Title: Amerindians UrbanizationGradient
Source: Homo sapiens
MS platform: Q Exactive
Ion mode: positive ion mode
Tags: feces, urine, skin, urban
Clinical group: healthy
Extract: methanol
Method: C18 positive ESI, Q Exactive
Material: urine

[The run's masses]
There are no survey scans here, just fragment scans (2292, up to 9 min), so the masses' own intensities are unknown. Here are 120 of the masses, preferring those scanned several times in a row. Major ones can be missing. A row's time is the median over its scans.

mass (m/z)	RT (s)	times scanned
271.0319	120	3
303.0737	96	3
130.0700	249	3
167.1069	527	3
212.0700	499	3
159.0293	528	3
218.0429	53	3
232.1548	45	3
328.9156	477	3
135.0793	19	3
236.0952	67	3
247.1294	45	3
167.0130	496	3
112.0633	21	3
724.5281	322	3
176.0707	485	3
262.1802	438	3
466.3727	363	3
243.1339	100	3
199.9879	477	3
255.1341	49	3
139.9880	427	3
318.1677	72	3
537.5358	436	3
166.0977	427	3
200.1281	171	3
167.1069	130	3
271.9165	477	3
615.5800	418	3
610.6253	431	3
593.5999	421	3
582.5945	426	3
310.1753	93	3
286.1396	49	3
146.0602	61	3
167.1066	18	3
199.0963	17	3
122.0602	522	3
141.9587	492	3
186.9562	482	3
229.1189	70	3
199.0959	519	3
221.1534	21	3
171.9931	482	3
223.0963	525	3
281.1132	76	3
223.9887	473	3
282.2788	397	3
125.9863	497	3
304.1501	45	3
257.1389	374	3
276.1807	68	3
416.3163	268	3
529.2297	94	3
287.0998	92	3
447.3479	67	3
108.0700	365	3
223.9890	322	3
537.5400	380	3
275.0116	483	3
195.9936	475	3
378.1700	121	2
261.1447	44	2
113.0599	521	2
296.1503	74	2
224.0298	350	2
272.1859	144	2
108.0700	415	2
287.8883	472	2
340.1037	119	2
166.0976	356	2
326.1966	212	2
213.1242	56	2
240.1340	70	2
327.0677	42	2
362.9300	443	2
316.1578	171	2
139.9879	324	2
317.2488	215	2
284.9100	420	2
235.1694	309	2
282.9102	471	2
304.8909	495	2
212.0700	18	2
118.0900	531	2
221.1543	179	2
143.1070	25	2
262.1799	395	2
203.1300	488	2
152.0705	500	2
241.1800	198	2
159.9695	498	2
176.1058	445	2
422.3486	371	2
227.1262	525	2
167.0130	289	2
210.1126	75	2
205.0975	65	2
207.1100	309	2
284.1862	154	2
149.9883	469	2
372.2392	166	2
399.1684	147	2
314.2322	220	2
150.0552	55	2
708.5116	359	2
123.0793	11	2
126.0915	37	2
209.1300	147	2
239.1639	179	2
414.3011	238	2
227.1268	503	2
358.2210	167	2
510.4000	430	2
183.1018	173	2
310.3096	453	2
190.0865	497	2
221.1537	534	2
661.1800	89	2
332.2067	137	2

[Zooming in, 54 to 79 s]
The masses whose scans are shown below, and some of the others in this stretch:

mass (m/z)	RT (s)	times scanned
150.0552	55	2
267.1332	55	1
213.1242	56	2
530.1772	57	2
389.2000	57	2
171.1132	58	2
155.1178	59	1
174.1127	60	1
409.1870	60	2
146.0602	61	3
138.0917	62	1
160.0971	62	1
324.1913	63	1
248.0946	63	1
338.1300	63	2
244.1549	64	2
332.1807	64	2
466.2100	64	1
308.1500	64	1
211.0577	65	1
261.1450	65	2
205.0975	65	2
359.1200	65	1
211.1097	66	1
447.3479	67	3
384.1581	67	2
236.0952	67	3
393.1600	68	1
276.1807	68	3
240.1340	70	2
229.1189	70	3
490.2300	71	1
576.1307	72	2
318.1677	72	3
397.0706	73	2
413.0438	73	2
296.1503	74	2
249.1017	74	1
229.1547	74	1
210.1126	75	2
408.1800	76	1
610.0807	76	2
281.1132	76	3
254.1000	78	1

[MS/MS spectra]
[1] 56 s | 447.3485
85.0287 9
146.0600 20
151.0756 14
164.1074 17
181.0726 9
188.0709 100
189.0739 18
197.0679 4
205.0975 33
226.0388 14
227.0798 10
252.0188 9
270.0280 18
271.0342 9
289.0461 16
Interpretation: Ion formula probably C28H47O4+. This scan alone may not settle the call. Much of the strong signal is not assigned to this ion.

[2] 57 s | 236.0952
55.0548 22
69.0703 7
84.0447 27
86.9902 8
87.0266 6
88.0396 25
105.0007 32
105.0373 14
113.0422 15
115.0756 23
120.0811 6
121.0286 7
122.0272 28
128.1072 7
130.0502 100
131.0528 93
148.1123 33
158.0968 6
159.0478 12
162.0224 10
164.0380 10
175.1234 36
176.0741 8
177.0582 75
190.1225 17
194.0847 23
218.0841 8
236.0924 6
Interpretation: Ion formula C9H18NO4S+; adduct and structure open. Class: Carboxylic acids and derivatives.
Peak formulas, by exact mass: 55.0548 C4H7+ | 69.0703 C5H9+ | 84.0447 C4H6NO+ | 86.9902 C3H3OS+ | 87.0266 C4H7S+ | 88.0396 C3H6NO2+ | 105.0007 C3H5O2S+ | 105.0373 C4H9OS+ | 113.0422 C6H9S+ | 115.0756 C6H11O2+ | 120.0811 C8H10N+ | 121.0286 C7H5O2+ | 122.0272 C3H8NO2S+ | 128.1072 C7H14NO+ | 130.0502 C5H8NO3+ | 131.0528 C6H11OS+ | 159.0478 C7H11O2S+ (C2H7NO2 lost) | 162.0224 C5H8NO3S+ (C4H10O lost) | 164.0380 C5H10NO3S+ (C4H8O lost) | 176.0741 C7H14NO2S+ (C2H4O2 lost) | 177.0582 C7H13O3S+ (C2H5NO lost) | 194.0847 C7H16NO3S+ (C2H2O lost) | 218.0841 C9H16NO3S+ (H2O lost)

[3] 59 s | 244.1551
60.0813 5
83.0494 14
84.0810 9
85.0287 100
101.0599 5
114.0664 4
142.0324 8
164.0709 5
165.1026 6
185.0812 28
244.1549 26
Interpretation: Level 3: CAR 5:1 | C12H21NO4 | [M+H]+. Double-bond position and branching are not determined.
Peak formulas, by exact mass: 60.0813 C3H10N+ | 83.0494 C5H7O+ | 84.0810 C5H10N+ | 85.0287 C4H5O2+ | 101.0599 C5H9O2+ | 164.0709 C9H10NO2+ | 185.0812 C9H13O4+ (C3H9N lost) | 244.1549 C12H22NO4+ (precursor)

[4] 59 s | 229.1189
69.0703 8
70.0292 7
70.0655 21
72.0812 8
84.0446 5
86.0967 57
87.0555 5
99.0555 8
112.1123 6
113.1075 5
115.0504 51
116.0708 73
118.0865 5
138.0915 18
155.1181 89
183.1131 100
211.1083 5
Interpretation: C10H17N2O4+; most likely C10H16N2O4 as [M+H]+. No structure assigned. Class: Carboxylic acids and derivatives.
Peak formulas, by exact mass: 69.0703 C5H9+ | 70.0292 C3H4NO+ | 70.0655 C4H8N+ | 72.0812 C4H10N+ | 84.0446 C4H6NO+ | 86.0967 C5H12N+ | 87.0555 C3H7N2O+ | 99.0555 C4H7N2O+ | 112.1123 C7H14N+ | 113.1075 C6H13N2+ | 115.0504 C4H7N2O2+ | 116.0708 C5H10NO2+ | 118.0865 C5H12NO2+ | 138.0915 C8H12NO+ (C2H5NO3 lost) | 155.1181 C8H15N2O+ (C2H2O3 lost) | 183.1131 C9H15N2O2+ (CH2O2 lost) | 211.1083 C10H15N2O3+ (H2O lost)

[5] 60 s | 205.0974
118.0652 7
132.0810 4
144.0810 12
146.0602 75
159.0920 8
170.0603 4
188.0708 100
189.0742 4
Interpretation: Neutral formula C11H12N2O2 ([M+H]+); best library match Tryptophan, SMILES NC(Cc1c[nH]c2ccccc12)C(=O)O. Ambiguous: O=C(O)CNCc1c[nH]c2ccccc12 fits too. Class: Indoles and derivatives.
Peak formulas, by exact mass: 118.0652 C8H8N+ (C3H5NO2 lost) | 132.0810 C9H10N+ (C2H3NO2 lost) | 144.0810 C10H10N+ (CH3NO2 lost) | 146.0602 C9H8NO+ (C2H5NO lost) | 159.0920 C10H11N2+ (CH2O2 lost) | 170.0603 C11H8NO+ (H2O + NH3 lost) | 188.0708 C11H10NO2+ (NH3 lost)

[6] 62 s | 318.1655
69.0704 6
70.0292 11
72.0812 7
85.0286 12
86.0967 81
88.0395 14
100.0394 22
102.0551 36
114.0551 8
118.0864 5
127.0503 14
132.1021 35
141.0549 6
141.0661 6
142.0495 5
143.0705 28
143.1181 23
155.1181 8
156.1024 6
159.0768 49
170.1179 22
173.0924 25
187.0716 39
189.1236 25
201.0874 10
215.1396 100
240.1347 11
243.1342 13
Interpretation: C13H24N3O6+; most likely C13H23N3O6 as [M+H]+. No structure assigned.
Peak formulas, by exact mass: 69.0704 C5H9+ | 70.0292 C3H4NO+ | 72.0812 C4H10N+ | 85.0286 C4H5O2+ | 86.0967 C5H12N+ | 88.0395 C3H6NO2+ | 100.0394 C4H6NO2+ | 102.0551 C4H8NO2+ | 114.0551 C5H8NO2+ | 118.0864 C5H12NO2+ | 127.0503 C5H7N2O2+ | 132.1021 C6H14NO2+ | 141.0549 C7H9O3+ | 141.0661 C6H9N2O2+ | 142.0495 C6H8NO3+ | 143.0705 C7H11O3+ | 143.1181 C7H15N2O+ | 155.1181 C8H15N2O+ | 156.1024 C8H14NO2+ | 159.0768 C6H11N2O3+ | 170.1179 C9H16NO2+ | 173.0924 C7H13N2O3+ | 187.0716 C7H11N2O4+ | 189.1236 C8H17N2O3+ | 201.0874 C8H13N2O4+ | 215.1396 C10H19N2O3+ | 240.1347 C11H18N3O3+ (C2H6O3 lost) | 243.1342 C11H19N2O4+ (C2H5NO2 lost)

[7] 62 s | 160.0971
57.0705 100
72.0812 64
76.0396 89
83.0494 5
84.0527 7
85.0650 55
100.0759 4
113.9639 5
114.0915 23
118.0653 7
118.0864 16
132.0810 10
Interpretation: C7H14NO3+; most likely C7H13NO3 as [M+H]+. No structure assigned. Class: Carboxylic acids and derivatives.
Candidates for C7H13NO3 [M+H]+, with the chance of each: Gly-C5:0, CCCCC(=O)NCC(=O)O, p=0.18 | Isovalerylglycine, CC(C)CC(=O)NCC(=O)O, p=0.08 | not listed, p=0.74
Peak formulas, by exact mass: 57.0705 C4H9+ | 72.0812 C4H10N+ (C3H4O3 lost) | 76.0396 C2H6NO2+ (C5H8O lost) | 83.0494 C5H7O+ (C2H7NO2 lost) | 85.0650 C5H9O+ (C2H5NO2 lost) | 100.0759 C5H10NO+ (C2H4O2 lost) | 114.0915 C6H12NO+ (CH2O2 lost) | 118.0864 C5H12NO2+ (C2H2O lost)

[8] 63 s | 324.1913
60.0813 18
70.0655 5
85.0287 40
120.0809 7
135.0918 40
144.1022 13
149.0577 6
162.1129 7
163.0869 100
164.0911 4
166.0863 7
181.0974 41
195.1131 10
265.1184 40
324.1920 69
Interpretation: Ion formula probably C16H26N3O4+.
Peak formulas, by exact mass: 60.0813 C3H10N+ | 70.0655 C4H8N+ | 85.0287 C4H5O2+ | 120.0809 C8H10N+ | 135.0918 C8H11N2+ | 144.1022 C7H14NO2+ | 162.1129 C7H16NO3+ | 163.0869 C9H11N2O+ | 166.0863 C9H12NO2+ | 181.0974 C9H13N2O2+ | 195.1131 C10H15N2O2+ | 265.1184 C13H17N2O4+ (C3H9N lost) | 324.1920 C16H26N3O4+ (precursor)

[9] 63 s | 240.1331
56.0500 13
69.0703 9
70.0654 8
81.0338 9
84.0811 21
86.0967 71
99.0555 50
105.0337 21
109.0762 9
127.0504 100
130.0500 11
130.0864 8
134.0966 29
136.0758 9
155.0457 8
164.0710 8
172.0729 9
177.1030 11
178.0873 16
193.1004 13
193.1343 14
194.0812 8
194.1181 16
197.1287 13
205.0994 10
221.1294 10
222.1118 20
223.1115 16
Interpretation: Neutral losses: HNCO to 197.1287. By mass alone: 155.0457 C6H7N2O3+, 136.0758 C8H10NO+, 134.0966 C9H12N+, 130.0864 C6H12NO2+, 130.0500 C5H8NO3+, 127.0504 C5H7N2O2+, 109.0762 C6H9N2+, 99.0555 C4H7N2O+, 86.0967 C5H12N+, 84.0811 C5H10N+, 81.0338 C5H5O+, 70.0654 C4H8N+, 69.0703 C5H9+, 56.0500 C3H6N+. Commonly read as 86.0967 (leucine or isoleucine immonium), 84.0811 (lysine or pipecolate immonium), though other structures fit.

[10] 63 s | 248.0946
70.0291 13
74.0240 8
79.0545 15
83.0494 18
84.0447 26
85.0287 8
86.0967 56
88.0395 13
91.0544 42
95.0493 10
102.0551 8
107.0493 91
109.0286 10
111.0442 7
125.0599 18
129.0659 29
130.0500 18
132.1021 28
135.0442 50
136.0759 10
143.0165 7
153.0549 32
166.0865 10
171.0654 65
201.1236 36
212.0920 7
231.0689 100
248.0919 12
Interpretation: Ion formula C10H18NO4S+; adduct and structure open.
Peak formulas, by exact mass: 79.0545 C6H7+ | 83.0494 C5H7O+ | 85.0287 C4H5O2+ | 91.0544 C7H7+ | 95.0493 C6H7O+ | 107.0493 C7H7O+ | 109.0286 C6H5O2+ | 111.0442 C6H7O2+ | 125.0599 C7H9O2+ | 135.0442 C8H7O2+ | 143.0165 C6H7O2S+ | 153.0549 C8H9O3+ | 166.0865 C9H12NO2+ | 171.0654 C8H11O4+ (C2H7NS lost) | 212.0920 C10H14NO4+ | 231.0689 C10H15O4S+ (NH3 lost)

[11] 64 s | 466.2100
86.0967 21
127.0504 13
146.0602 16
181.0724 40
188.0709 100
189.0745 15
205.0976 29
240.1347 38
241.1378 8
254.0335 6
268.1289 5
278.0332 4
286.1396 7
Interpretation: By mass alone: 127.0504 C5H7N2O2+, 86.0967 C5H12N+. Commonly read as 86.0967 (leucine or isoleucine immonium), though other structures fit.

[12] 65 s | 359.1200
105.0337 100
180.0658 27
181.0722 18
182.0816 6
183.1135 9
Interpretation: Tentative formulas, best first: C13H19N4O8+, score 0.39.

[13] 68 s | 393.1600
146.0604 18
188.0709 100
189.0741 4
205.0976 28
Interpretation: Tentative formulas, best first: C18H25N4O4S+, score 0.26.

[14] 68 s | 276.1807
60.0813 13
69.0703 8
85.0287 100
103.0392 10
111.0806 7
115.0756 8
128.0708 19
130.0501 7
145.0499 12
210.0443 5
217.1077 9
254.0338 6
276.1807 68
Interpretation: CAR 6:0;O, C13H25NO5, [M+H]+; acylcarnitine by its class-specific fragments.
Peak formulas, by exact mass: 60.0813 C3H10N+ | 69.0703 C5H9+ | 85.0287 C4H5O2+ | 103.0392 C4H7O3+ | 111.0806 C7H11O+ | 115.0756 C6H11O2+ | 128.0708 C6H10NO2+ | 130.0501 C5H8NO3+ | 145.0499 C6H9O4+ | 217.1077 C10H17O5+ (C3H9N lost) | 276.1807 C13H26NO5+ (precursor)

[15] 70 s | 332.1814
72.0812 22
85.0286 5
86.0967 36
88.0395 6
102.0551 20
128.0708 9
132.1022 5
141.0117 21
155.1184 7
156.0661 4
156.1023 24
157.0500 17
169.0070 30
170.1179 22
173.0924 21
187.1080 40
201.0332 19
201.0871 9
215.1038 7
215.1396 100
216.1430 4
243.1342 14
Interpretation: C14H26N3O6+; most likely C14H25N3O6 as [M+H]+. No structure assigned.
Peak formulas, by exact mass: 72.0812 C4H10N+ | 85.0286 C4H5O2+ | 86.0967 C5H12N+ | 88.0395 C3H6NO2+ | 102.0551 C4H8NO2+ | 128.0708 C6H10NO2+ | 132.1022 C6H14NO2+ | 155.1184 C8H15N2O+ | 156.0661 C7H10NO3+ | 156.1023 C8H14NO2+ | 157.0500 C7H9O4+ | 170.1179 C9H16NO2+ | 173.0924 C7H13N2O3+ | 187.1080 C8H15N2O3+ | 201.0871 C8H13N2O4+ | 215.1038 C9H15N2O4+ | 215.1396 C10H19N2O3+ | 243.1342 C11H19N2O4+ (C3H7NO2 lost)

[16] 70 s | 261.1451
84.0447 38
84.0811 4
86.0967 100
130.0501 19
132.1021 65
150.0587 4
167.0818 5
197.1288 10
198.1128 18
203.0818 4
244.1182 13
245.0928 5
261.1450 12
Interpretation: Level 2: gamma-Glutamylleucine | C11H20N2O5 | [M+H]+ | CC(C)CC(N=C(O)CCC(N)C(=O)O)C(=O)O Isomers are not excluded. (Organic acids and derivatives > Carboxylic acids and derivatives).
Peak formulas, by exact mass: 84.0447 C4H6NO+ | 86.0967 C5H12N+ | 130.0501 C5H8NO3+ | 132.1021 C6H14NO2+ | 198.1128 C10H16NO3+ (CH5NO2 lost) | 244.1182 C11H18NO5+ (NH3 lost) | 261.1450 C11H21N2O5+ (precursor)

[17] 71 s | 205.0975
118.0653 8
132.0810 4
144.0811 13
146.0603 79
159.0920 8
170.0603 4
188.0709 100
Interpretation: Neutral formula C11H12N2O2 ([M+H]+); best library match Tryptophan, SMILES NC(Cc1c[nH]c2ccccc12)C(=O)O. The spectrum does not separate it from O=C(O)CNCc1c[nH]c2ccccc12. Compound class: Indoles and derivatives.
Peak formulas, by exact mass: 118.0653 C8H8N+ (C3H5NO2 lost) | 132.0810 C9H10N+ (C2H3NO2 lost) | 144.0811 C10H10N+ (CH3NO2 lost) | 146.0603 C9H8NO+ (C2H5NO lost) | 159.0920 C10H11N2+ (CH2O2 lost) | 170.0603 C11H8NO+ (H2O + NH3 lost) | 188.0709 C11H10NO2+ (NH3 lost)

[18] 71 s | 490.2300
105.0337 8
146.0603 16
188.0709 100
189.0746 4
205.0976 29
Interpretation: Ion formula probably C23H32N5O7+.
Peak formulas, by exact mass: 105.0337 C7H5O+ | 146.0603 C9H8NO+ | 188.0709 C11H10NO2+ | 205.0976 C11H13N2O2+

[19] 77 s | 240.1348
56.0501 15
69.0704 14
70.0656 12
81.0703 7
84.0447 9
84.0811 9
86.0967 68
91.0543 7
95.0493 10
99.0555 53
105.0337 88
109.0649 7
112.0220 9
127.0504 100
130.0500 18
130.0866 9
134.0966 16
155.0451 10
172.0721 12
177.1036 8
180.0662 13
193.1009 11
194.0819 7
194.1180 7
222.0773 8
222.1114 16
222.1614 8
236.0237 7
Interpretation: Ion formula probably C11H18N3O3+.
Peak formulas, by exact mass: 56.0501 C3H6N+ | 69.0704 C5H9+ | 70.0656 C4H8N+ | 81.0703 C6H9+ | 84.0447 C4H6NO+ | 84.0811 C5H10N+ | 86.0967 C5H12N+ | 91.0543 C7H7+ | 95.0493 C6H7O+ | 99.0555 C4H7N2O+ | 105.0337 C7H5O+ | 109.0649 C7H9O+ | 127.0504 C5H7N2O2+ | 130.0500 C5H8NO3+ | 130.0866 C6H12NO2+ | 134.0966 C9H12N+ | 155.0451 C6H7N2O3+ (C5H11N lost) | 172.0721 C6H10N3O3+ (C5H8 lost) | 180.0662 C9H10NO3+ (C2H8N2 lost) | 194.0819 C10H12NO3+ (CH6N2 lost)

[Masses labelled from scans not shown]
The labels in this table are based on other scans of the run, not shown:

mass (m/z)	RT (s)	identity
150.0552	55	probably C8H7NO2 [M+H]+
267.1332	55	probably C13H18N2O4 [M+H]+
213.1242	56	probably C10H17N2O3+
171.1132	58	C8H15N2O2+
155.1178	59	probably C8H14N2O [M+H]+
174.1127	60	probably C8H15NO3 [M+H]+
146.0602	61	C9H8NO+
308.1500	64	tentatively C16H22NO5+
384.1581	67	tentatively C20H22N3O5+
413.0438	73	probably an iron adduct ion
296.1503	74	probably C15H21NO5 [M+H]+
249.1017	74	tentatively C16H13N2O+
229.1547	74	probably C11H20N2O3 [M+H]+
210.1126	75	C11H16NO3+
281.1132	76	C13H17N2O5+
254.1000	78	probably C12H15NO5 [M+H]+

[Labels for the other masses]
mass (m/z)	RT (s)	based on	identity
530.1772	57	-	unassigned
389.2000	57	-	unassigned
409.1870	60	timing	probably [2M+H]+ of the molecule that gives 205.0975 (putatively Tryptophan or an isomer)
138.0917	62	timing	probably [M+H-NH3]+ of the molecule that gives 155.1178 (C8H14N2O)
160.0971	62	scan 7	probably C7H13NO3 [M+H]+
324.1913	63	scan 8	tentatively C16H26N3O4+
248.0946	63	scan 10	C10H18NO4S+
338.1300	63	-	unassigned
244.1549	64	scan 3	CAR 5:1, C12H21NO4 [M+H]+
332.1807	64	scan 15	probably C14H25N3O6 [M+H]+
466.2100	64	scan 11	unassigned
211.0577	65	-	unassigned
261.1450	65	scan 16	putatively gamma-Glutamylleucine or an isomer, C11H20N2O5 [M+H]+
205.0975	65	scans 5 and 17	putatively Tryptophan or an isomer, C11H12N2O2 [M+H]+
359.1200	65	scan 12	unassigned
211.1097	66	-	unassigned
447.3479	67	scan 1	tentatively C28H47O4+ (the spectrum may be mixed)
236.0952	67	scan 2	C9H18NO4S+
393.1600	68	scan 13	unassigned
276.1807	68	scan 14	CAR 6:0;O, C13H25NO5 [M+H]+
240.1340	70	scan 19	tentatively C11H18N3O3+
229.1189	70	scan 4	probably C10H16N2O4 [M+H]+
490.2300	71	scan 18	tentatively C23H32N5O7+
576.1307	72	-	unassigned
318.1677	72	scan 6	probably C13H23N3O6 [M+H]+
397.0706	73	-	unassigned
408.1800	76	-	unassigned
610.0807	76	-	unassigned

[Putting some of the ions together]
- At 59 s, 2 masses probably come from one molecule, C8H14N2O: 155.1178 [M+H]+ and 138.0917 [M+H-NH3]+.
- At 65 s, 2 masses probably come from one molecule, putatively Tryptophan or an isomer (C11H12N2O2): 205.0975 [M+H]+ and 409.1870 [2M+H]+.